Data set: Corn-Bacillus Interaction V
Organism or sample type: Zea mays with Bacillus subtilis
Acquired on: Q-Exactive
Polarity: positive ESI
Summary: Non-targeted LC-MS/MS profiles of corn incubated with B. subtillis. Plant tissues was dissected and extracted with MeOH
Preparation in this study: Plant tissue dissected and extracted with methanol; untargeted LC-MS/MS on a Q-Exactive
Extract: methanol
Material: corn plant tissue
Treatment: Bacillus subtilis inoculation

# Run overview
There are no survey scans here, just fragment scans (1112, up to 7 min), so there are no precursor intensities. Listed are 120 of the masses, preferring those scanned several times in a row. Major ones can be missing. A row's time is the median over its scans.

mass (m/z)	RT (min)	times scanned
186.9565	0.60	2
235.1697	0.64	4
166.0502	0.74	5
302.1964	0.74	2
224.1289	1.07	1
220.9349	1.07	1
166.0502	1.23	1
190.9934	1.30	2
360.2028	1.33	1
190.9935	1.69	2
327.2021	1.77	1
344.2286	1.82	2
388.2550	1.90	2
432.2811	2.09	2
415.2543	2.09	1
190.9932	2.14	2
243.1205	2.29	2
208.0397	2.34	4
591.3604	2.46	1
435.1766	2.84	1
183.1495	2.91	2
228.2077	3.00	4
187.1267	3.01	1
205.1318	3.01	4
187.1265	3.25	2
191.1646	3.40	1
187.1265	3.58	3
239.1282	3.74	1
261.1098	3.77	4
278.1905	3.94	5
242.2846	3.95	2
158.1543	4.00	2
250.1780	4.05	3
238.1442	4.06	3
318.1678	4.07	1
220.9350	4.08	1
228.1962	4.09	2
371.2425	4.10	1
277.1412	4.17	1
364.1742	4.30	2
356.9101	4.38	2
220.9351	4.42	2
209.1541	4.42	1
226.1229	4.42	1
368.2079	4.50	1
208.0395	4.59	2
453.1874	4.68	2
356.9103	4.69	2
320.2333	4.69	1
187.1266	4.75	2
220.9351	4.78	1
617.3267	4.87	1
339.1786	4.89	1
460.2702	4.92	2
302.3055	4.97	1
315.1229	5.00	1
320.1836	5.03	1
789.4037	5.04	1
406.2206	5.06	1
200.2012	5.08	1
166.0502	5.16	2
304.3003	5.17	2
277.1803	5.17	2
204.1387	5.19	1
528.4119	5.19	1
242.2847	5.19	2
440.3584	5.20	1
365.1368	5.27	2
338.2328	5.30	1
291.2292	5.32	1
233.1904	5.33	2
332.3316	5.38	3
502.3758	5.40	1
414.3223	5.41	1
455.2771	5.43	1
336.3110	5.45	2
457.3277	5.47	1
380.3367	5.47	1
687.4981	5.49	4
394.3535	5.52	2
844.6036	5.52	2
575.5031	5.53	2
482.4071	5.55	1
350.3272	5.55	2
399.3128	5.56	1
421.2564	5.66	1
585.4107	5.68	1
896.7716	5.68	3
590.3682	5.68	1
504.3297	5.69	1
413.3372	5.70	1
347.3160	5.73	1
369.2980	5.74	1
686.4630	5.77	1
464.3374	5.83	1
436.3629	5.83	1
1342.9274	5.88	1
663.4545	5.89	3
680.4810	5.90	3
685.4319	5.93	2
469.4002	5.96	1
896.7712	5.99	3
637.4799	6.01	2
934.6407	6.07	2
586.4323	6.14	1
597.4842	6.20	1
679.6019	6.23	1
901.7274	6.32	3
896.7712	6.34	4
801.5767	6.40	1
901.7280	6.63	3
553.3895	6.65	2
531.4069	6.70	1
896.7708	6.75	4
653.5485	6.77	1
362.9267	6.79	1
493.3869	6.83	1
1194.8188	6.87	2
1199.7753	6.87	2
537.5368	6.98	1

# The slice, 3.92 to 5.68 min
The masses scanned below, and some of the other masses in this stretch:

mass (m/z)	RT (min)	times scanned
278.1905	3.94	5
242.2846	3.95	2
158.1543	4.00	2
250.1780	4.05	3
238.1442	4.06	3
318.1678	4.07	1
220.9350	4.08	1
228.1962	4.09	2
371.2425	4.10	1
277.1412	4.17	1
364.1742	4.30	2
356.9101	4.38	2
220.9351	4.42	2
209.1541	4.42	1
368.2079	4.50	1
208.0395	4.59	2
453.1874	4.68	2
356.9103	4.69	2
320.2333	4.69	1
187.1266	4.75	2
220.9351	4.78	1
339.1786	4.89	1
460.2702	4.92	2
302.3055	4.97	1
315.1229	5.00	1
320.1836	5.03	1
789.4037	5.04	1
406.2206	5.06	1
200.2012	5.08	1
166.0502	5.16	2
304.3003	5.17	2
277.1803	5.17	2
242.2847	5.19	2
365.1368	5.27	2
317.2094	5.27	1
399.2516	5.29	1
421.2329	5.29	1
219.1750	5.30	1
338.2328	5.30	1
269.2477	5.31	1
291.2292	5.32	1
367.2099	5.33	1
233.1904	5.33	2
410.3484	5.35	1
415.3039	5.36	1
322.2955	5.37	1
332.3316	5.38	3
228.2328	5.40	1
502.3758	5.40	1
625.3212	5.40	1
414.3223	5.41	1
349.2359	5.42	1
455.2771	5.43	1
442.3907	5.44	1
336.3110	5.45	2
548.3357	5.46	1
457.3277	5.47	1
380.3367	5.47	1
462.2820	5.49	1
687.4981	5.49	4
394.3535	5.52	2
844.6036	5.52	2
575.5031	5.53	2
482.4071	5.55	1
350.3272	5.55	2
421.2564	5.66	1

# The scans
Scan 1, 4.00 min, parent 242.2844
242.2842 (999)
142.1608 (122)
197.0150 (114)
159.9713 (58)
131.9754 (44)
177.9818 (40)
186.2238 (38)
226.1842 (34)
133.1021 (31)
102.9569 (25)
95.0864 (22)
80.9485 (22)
Best ion formula, uncertain: C16H36N+.

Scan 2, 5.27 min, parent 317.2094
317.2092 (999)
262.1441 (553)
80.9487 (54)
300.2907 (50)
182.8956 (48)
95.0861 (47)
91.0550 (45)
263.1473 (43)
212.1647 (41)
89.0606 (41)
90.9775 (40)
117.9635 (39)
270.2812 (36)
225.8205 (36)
Best ion formula, uncertain: C18H30NaO3+. A better scan would help confirm this.

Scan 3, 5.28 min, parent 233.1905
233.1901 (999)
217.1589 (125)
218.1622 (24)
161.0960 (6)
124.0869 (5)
C16H25O+; most likely C16H24O as [M+H]+. No structure assigned. Confidence 0.81.
Annotated peaks: 161.0960 C11H13O+ | 217.1589 C15H21O+ | 233.1901 C16H25O+ (precursor)
Structure candidates for C16H24O [M+H]+, most likely first: 1-(3,5-ditert-butylphenyl)ethanone, CC(=O)c1cc(C(C)(C)C)cc(C(C)(C)C)c1, p=0.11 | p-Octylacetophenone, CCCCCCCCc1ccc(C(C)=O)cc1, p=0.04 | none of these, p=0.85

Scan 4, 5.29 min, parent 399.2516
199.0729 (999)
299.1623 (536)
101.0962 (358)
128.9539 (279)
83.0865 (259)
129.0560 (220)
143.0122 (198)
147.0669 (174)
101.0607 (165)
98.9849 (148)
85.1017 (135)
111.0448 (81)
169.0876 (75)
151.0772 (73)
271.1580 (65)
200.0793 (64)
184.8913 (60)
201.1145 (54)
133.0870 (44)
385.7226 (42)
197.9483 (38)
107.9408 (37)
C18H39O7P, [M+H]+: Tri(butoxyethyl)phosphate or an isomer (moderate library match). CCCCOCCOP(=O)(OCCOCCCC)OCCOCCCC.
Annotated peaks: 83.0865 C6H11+ | 98.9849 H4O4P+ | 101.0962 C6H13O+ | 199.0729 C6H16O5P+ | 299.1623 C12H28O6P+

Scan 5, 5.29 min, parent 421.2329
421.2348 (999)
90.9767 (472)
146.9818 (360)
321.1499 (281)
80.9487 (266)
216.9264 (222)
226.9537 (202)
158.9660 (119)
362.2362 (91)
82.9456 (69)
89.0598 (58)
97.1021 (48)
Comes out with scan 4, and the two masses fit one molecule, C18H39O7P, as [M+H]+ there and [M+Na]+ here. So this ion is probably C18H39NaO7P+.

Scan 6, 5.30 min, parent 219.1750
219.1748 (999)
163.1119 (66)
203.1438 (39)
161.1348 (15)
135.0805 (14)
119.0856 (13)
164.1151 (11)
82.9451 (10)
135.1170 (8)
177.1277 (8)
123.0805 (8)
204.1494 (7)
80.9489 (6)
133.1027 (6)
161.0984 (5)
C15H23O+; most likely C15H22O as [M+H]+. No structure assigned. Confidence 0.87.
Annotated peaks: 119.0856 C9H11+ | 123.0805 C8H11O+ | 135.0805 C9H11O+ | 135.1170 C10H15+ | 163.1119 C11H15O+ | 177.1277 C12H17O+ | 203.1438 C14H19O+ | 219.1748 C15H23O+ (precursor)

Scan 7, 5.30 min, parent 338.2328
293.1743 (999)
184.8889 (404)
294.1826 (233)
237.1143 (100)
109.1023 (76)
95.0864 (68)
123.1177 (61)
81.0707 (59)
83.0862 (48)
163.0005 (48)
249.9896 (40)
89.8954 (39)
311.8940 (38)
Losses from the precursor: C2H7N to 293.1743.

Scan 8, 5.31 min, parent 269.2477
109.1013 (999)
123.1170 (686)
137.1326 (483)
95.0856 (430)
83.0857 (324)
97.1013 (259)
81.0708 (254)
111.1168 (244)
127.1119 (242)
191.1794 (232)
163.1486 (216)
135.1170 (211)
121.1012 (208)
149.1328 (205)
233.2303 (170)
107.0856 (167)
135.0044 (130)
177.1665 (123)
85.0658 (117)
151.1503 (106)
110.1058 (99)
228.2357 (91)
C17H33O2+; most likely C17H32O2 as [M+H]+. No structure assigned. Confidence 0.83.
Annotated peaks: 81.0708 C6H9+ | 83.0857 C6H11+ | 85.0658 C5H9O+ | 95.0856 C7H11+ | 97.1013 C7H13+ | 107.0856 C8H11+ | 109.1013 C8H13+ | 111.1168 C8H15+ | 121.1012 C9H13+ | 123.1170 C9H15+ | 127.1119 C8H15O+ | 135.1170 C10H15+ | 137.1326 C10H17+ | 191.1794 C14H23+

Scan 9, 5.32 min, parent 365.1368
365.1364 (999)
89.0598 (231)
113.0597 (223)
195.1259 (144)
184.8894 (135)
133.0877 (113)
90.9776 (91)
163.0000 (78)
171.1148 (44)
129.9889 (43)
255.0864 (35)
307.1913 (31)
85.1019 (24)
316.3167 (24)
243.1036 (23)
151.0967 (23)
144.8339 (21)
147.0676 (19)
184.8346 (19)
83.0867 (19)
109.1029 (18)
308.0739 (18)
[M+Na]+ of C20H22O5; a weak lead is Di(propylene glycol) dibenzoate, CC(COCC(C)OC(=O)c1ccccc1)OC(=O)c1ccccc1 or something close to it. Another ion of the same compound would help confirm this. Confidence 0.65.
Annotated peaks: 83.0867 C6H11+ | 85.1019 C6H13+ | 113.0597 C6H9O2+ | 129.9889 C4H2O5+• | 151.0967 C6H15O4+ | 163.0000 C6H4NaO4+ | 243.1036 C15H15O3+ | 365.1364 C20H22NaO5+ (precursor)

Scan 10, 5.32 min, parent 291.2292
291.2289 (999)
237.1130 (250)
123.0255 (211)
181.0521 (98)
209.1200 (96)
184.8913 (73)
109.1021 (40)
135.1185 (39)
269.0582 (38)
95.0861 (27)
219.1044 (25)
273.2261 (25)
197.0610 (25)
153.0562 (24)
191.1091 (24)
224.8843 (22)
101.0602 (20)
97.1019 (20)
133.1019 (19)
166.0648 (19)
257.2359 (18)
Appears at about the same time as scan 8, and the two masses fit one molecule, C17H32O2, as [M+H]+ there and [M+Na]+ here. From this scan alone: Not annotated.

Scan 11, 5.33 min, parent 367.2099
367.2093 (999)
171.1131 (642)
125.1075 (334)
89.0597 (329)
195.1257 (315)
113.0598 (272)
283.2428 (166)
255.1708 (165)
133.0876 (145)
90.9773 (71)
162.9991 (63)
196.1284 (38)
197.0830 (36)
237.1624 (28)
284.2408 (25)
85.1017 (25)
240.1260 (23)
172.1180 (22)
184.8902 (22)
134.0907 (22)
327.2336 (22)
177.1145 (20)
No annotation.

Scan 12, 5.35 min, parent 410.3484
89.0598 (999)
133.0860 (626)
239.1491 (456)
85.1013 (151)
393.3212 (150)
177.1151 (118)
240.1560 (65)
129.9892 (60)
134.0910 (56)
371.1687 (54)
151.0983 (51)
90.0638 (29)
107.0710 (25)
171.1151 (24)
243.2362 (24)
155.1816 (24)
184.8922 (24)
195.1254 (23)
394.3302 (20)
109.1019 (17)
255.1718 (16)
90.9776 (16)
[M+NH4]+ of C21H44O6; a weak lead is 2-[2-[2-[2-(2-undecoxyethoxy)ethoxy]ethoxy]ethoxy]ethanol, CCCCCCCCCCCOCCOCCOCCOCCOCCO or something close to it. Confidence 0.65. Likely class: Organooxygen compounds.
Annotated peaks: 85.1013 C6H13+ | 239.1491 C10H23O6+ | 393.3212 C21H45O6+

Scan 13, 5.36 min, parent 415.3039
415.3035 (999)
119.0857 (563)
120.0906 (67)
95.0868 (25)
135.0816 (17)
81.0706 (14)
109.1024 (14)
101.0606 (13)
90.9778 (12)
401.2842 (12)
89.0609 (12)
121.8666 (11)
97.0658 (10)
Elutes with scan 12, and the two masses fit one molecule, C21H44O6, as [M+NH4]+ there and [M+Na]+ here. [M+Na]+ of C21H44O6; a weak lead is 2-[2-[2-[2-(2-undecoxyethoxy)ethoxy]ethoxy]ethoxy]ethanol, CCCCCCCCCCCOCCOCCOCCOCCOCCO or something close to it. Confidence 0.60. Likely class: Organooxygen compounds. Another ion of the same compound would help confirm this.
Annotated peaks: 119.0857 C9H11+ | 415.3035 C21H44NaO6+ (precursor)

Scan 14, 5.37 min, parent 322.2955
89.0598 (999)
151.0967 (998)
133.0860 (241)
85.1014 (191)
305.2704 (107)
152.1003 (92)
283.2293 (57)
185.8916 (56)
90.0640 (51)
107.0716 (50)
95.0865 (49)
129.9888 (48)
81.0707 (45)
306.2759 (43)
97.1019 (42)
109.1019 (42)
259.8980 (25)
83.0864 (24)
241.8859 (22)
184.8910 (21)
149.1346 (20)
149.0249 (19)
[M+NH4]+ of C17H36O4; a weak lead is 2-[2-(2-undecoxyethoxy)ethoxy]ethanol, CCCCCCCCCCCOCCOCCOCCO or something close to it. Confidence 0.67.
Annotated peaks: 81.0707 C6H9+ | 85.1014 C6H13+ | 95.0865 C7H11+ | 97.1019 C7H13+ | 109.1019 C8H13+ | 151.0967 C6H15O4+ | 305.2704 C17H37O4+

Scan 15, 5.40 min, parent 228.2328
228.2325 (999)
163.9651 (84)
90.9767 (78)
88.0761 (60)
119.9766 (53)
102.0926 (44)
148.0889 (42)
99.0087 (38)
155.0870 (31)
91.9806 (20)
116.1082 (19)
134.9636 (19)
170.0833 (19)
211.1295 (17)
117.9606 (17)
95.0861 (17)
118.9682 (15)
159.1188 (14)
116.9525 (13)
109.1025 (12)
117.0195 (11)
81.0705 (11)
C14H30NO+; most likely C14H29NO as [M+H]+. No structure assigned.

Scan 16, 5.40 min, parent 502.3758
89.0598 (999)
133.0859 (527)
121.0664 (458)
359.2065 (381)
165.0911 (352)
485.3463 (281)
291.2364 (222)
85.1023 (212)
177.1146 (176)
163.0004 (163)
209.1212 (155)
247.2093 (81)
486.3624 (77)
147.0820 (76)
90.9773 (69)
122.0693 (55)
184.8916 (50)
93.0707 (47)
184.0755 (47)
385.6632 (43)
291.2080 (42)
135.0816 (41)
C27H52NO7+; most likely C27H48O7 as [M+NH4]+. No structure assigned. Confidence 0.98. Likely class: Benzene and substituted derivatives.
Annotated peaks: 85.1023 C6H13+ | 93.0707 C7H9+ | 135.0816 C9H11O+ | 165.0911 C10H13O2+ | 184.0755 C12H10NO+ | 209.1212 C15H15N+• | 359.2065 C18H31O7+ | 485.3463 C27H49O7+
Structure candidates for C27H48O7 [M+NH4]+, most likely first: CCCCCCC(C)(C)c1ccc(OCCOCCOCCOCCOCCOCCO)cc1, p=0.21 | CCCCCCCCCc1ccc(OCCOCCOCCOCCOCCOCCO)cc1, p=0.14 | none of these, p=0.65

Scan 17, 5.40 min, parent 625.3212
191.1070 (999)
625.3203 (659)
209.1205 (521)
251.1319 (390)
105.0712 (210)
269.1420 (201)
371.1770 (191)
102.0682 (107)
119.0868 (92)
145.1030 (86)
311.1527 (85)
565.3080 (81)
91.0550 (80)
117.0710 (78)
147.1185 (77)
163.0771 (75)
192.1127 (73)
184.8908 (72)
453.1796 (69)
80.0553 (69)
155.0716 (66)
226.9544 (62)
No confident match or formula.

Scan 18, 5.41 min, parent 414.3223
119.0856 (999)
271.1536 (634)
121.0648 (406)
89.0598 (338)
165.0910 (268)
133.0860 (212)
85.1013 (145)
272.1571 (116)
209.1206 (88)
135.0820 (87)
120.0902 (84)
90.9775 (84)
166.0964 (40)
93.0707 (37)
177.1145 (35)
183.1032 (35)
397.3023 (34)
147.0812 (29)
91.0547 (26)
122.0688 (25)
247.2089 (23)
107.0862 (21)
[M+NH4]+ of C23H40O5; a weak lead is nonoxynol 4, CCCCCCCCCc1ccc(OCCOCCOCCOCCO)cc1 or something close to it. Confidence 0.50.
Annotated peaks: 85.1013 C6H13+ | 119.0856 C9H11+ | 121.0648 C8H9O+ | 165.0910 C10H13O2+ | 271.1536 C14H23O5+
Structure candidates for C23H40O5 [M+NH4]+, most likely first: nonoxynol 4, CCCCCCCCCc1ccc(OCCOCCOCCOCCO)cc1, p=0.08 | CCCCCCC(C)(C)c1ccc(OCCOCCOCCOCCO)cc1, p=0.05 | none of these, p=0.87

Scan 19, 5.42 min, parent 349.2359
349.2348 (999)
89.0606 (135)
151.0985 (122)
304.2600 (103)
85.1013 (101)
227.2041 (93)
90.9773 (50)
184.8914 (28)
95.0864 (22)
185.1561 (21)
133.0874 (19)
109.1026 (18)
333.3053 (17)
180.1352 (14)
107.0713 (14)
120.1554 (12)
Best ion formula, uncertain: C19H34NaO4+. Another ion of the same compound would help confirm this.

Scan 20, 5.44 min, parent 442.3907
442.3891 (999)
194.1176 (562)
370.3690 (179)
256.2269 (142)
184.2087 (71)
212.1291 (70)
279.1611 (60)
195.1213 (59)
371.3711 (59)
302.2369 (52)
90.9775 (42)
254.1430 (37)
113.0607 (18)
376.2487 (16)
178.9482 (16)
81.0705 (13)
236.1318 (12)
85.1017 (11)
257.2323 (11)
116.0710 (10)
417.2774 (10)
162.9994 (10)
Ranked ion formulas (unconfirmed): C26H52NO4+, score 0.77. If right, neutral C26H51NO4, [M+H]+. Assuming C26H52NO4+: assigned product ions: 370.3690 C23H48NO2+, 256.2269 C15H30NO2+, 212.1291 C11H18NO3+, 194.1176 C11H16NO2+.

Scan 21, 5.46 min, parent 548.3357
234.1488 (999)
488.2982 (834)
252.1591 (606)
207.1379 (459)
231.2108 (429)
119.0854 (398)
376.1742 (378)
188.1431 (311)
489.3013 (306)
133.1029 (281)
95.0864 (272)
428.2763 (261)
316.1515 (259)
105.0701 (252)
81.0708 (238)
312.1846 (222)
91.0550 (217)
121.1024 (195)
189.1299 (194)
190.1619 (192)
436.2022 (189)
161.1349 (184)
No confident match or formula.

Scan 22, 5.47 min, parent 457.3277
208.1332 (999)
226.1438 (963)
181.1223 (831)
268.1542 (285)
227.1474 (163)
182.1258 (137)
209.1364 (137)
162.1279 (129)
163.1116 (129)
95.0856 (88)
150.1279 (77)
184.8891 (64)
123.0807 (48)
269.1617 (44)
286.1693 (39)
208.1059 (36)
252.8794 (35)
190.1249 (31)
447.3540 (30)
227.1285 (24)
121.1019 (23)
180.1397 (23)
Best ion formula, uncertain: C24H45N2O6+. Confidence 0.62.
Annotated peaks: 95.0856 C7H11+ | 123.0807 C8H11O+ | 150.1279 C10H16N+ | 162.1279 C11H16N+ | 163.1116 C11H15O+ | 181.1223 C11H17O2+ | 208.1332 C12H18NO2+ | 226.1438 C12H20NO3+ | 268.1542 C14H22NO4+

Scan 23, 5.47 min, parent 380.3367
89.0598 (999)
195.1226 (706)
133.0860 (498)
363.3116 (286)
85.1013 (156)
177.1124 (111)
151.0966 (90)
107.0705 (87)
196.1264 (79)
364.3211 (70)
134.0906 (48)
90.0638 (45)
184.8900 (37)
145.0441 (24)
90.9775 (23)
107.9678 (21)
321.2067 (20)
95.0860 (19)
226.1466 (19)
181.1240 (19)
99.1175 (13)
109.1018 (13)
[M+NH4]+ of C20H42O5; a weak lead is 3,6,9,12-Tetraoxatetracosan-1-ol, CCCCCCCCCCCCOCCOCCOCCOCCO or something close to it. Confidence 0.68.
Annotated peaks: 85.1013 C6H13+ | 107.0705 C4H11O3+ | 151.0966 C6H15O4+ | 195.1226 C8H19O5+ | 363.3116 C20H43O5+

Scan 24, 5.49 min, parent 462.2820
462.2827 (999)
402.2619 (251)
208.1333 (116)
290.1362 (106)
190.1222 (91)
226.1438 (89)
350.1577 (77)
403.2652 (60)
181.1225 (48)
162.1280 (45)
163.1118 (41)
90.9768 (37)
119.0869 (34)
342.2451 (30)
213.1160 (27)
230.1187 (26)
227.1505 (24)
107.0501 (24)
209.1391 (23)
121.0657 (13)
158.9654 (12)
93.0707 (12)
C24H41NNaO6+; most likely C24H41NO6 as [M+Na]+. No structure assigned. A better scan would help confirm this. Confidence 0.76.
Annotated peaks: 93.0707 C7H9+ | 107.0501 C7H7O+ | 121.0657 C8H9O+ | 162.1280 C11H16N+ | 163.1118 C11H15O+ | 181.1225 C11H17O2+ | 190.1222 C12H16NO+ | 208.1333 C12H18NO2+ | 213.1160 C14H15NO+• | 226.1438 C12H20NO3+ | 230.1187 C14H16NO2+ | 290.1362 C14H21NNaO4+ | 342.2451 C22H32NO2+ | 350.1577 C16H25NNaO6+ | 402.2619 C22H37NNaO4+ | 462.2827 C24H41NNaO6+ (precursor)

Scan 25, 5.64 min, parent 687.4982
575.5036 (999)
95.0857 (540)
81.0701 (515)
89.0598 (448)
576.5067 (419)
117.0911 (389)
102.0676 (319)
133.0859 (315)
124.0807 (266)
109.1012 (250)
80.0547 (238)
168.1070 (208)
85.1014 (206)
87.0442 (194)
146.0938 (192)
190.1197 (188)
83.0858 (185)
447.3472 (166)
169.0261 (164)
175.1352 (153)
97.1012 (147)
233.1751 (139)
C38H72O8P+; most likely C38H71O8P as [M+H]+. No structure assigned. Confidence 0.84. Likely class: Glycerophospholipids.
Annotated peaks: 81.0701 C6H9+ | 83.0858 C6H11+ | 85.1014 C6H13+ | 87.0442 C4H7O2+ | 95.0857 C7H11+ | 97.1012 C7H13+ | 109.1012 C8H13+ | 117.0911 C6H13O2+ | 169.0261 C4H10O5P+ | 233.1751 C12H25O4+ | 447.3472 C28H47O4+ | 575.5036 C37H67O4+
Structure candidates for C38H71O8P [M+H]+, most likely first: CCCCCC=CCC=CCCCCCCCC(=O)OC(COC(=O)CCCCCCCCCCCCCCC)COP(=O)(O)OC, p=0.21 | CCCCCCCC=CCCCCCCCC(=O)OCC(COP(=O)(O)OC)OC(=O)CCCCCCCC=CCCCCCCC, p=0.05 | none of these, p=0.74

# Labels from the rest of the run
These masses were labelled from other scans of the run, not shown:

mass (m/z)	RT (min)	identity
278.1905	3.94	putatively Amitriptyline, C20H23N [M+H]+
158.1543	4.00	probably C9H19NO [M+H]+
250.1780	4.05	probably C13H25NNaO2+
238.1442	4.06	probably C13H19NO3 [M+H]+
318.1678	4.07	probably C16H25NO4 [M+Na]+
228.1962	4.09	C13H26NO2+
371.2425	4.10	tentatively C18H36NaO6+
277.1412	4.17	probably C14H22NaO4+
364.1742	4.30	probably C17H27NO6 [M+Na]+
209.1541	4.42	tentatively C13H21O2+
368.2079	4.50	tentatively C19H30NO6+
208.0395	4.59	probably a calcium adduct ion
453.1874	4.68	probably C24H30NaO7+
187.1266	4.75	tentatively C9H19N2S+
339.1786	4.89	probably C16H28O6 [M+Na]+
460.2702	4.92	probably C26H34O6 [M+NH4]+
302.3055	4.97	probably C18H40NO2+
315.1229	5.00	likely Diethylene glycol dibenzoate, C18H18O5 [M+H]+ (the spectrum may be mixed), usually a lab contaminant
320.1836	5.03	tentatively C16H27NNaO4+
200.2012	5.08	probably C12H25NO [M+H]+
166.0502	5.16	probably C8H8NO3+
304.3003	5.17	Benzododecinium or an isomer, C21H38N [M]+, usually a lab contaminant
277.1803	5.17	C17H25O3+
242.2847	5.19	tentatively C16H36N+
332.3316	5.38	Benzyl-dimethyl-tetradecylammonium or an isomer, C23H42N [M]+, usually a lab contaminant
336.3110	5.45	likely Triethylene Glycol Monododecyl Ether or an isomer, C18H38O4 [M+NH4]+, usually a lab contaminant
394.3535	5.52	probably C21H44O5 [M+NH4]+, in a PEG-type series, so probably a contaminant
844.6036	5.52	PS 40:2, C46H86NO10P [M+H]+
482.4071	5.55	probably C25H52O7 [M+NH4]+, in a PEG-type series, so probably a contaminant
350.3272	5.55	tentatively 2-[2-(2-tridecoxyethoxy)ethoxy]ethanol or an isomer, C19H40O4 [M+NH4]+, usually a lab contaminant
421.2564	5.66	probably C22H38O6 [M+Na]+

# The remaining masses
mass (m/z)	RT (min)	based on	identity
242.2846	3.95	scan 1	tentatively C16H36N+
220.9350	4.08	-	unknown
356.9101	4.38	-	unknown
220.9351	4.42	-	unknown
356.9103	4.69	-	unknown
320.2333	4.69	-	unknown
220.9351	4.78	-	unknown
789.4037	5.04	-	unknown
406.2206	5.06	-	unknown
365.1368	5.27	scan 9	tentatively Di(propylene glycol) dibenzoate or an isomer, C20H22O5 [M+Na]+, usually a lab contaminant
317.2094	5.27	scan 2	tentatively C18H30NaO3+
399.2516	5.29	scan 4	tentatively Tri(butoxyethyl)phosphate or an isomer, C18H39O7P [M+H]+, usually a lab contaminant
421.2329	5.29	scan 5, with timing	probably [M+Na]+ of the molecule that gives 399.2516 (tentatively Tri(butoxyethyl)phosphate or an isomer), usually a lab contaminant
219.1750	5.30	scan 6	probably C15H22O [M+H]+
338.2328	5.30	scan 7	unknown
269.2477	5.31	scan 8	probably C17H32O2 [M+H]+
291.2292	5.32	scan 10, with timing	probably [M+Na]+ of the molecule that gives 269.2477 (C17H32O2)
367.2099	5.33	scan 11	unknown
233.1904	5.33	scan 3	probably C16H24O [M+H]+
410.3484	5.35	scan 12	tentatively 2-[2-[2-[2-(2-undecoxyethoxy)ethoxy]ethoxy]ethoxy]ethanol or an isomer, C21H44O6 [M+NH4]+, usually a lab contaminant
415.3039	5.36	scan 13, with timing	probably [M+Na]+ of the molecule that gives 410.3484 (C21H44O6), usually a lab contaminant
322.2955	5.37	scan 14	tentatively 2-[2-(2-undecoxyethoxy)ethoxy]ethanol or an isomer, C17H36O4 [M+NH4]+, usually a lab contaminant
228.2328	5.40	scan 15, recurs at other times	probably C14H29NO [M+H]+ (perhaps background, or a peak's tail)
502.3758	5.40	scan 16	probably C27H48O7 [M+NH4]+
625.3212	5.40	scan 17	unknown
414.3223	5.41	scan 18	tentatively nonoxynol 4 or an isomer, C23H40O5 [M+NH4]+, usually a lab contaminant
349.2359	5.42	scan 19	tentatively C19H34NaO4+
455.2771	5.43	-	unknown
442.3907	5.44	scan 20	unknown
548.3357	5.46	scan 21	unknown
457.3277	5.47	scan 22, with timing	probably [M+NH4]+ of the molecule that gives 462.2820 (C24H41NO6)
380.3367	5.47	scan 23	tentatively 3,6,9,12-Tetraoxatetracosan-1-ol or an isomer, C20H42O5 [M+NH4]+, usually a lab contaminant
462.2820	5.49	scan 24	probably C24H41NO6 [M+Na]+
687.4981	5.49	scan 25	probably C38H71O8P [M+H]+
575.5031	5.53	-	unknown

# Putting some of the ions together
- At 5.29 min, 2 masses probably come from one molecule, tentatively Tri(butoxyethyl)phosphate or an isomer (C18H39O7P), usually a lab contaminant: 399.2516 [M+H]+ and 421.2329 [M+Na]+.
- At 5.31 min, 2 masses probably come from one molecule, C17H32O2: 269.2477 [M+H]+ and 291.2292 [M+Na]+.
- At 5.35 min, 2 masses probably come from one molecule, tentatively 2-[2-[2-[2-(2-undecoxyethoxy)ethoxy]ethoxy]ethoxy]ethanol or an isomer (C21H44O6), usually a lab contaminant: 410.3484 [M+NH4]+ and 415.3039 [M+Na]+.
- At 5.49 min, 2 masses probably come from one molecule, C24H41NO6: 462.2820 [M+Na]+ and 457.3277 [M+NH4]+.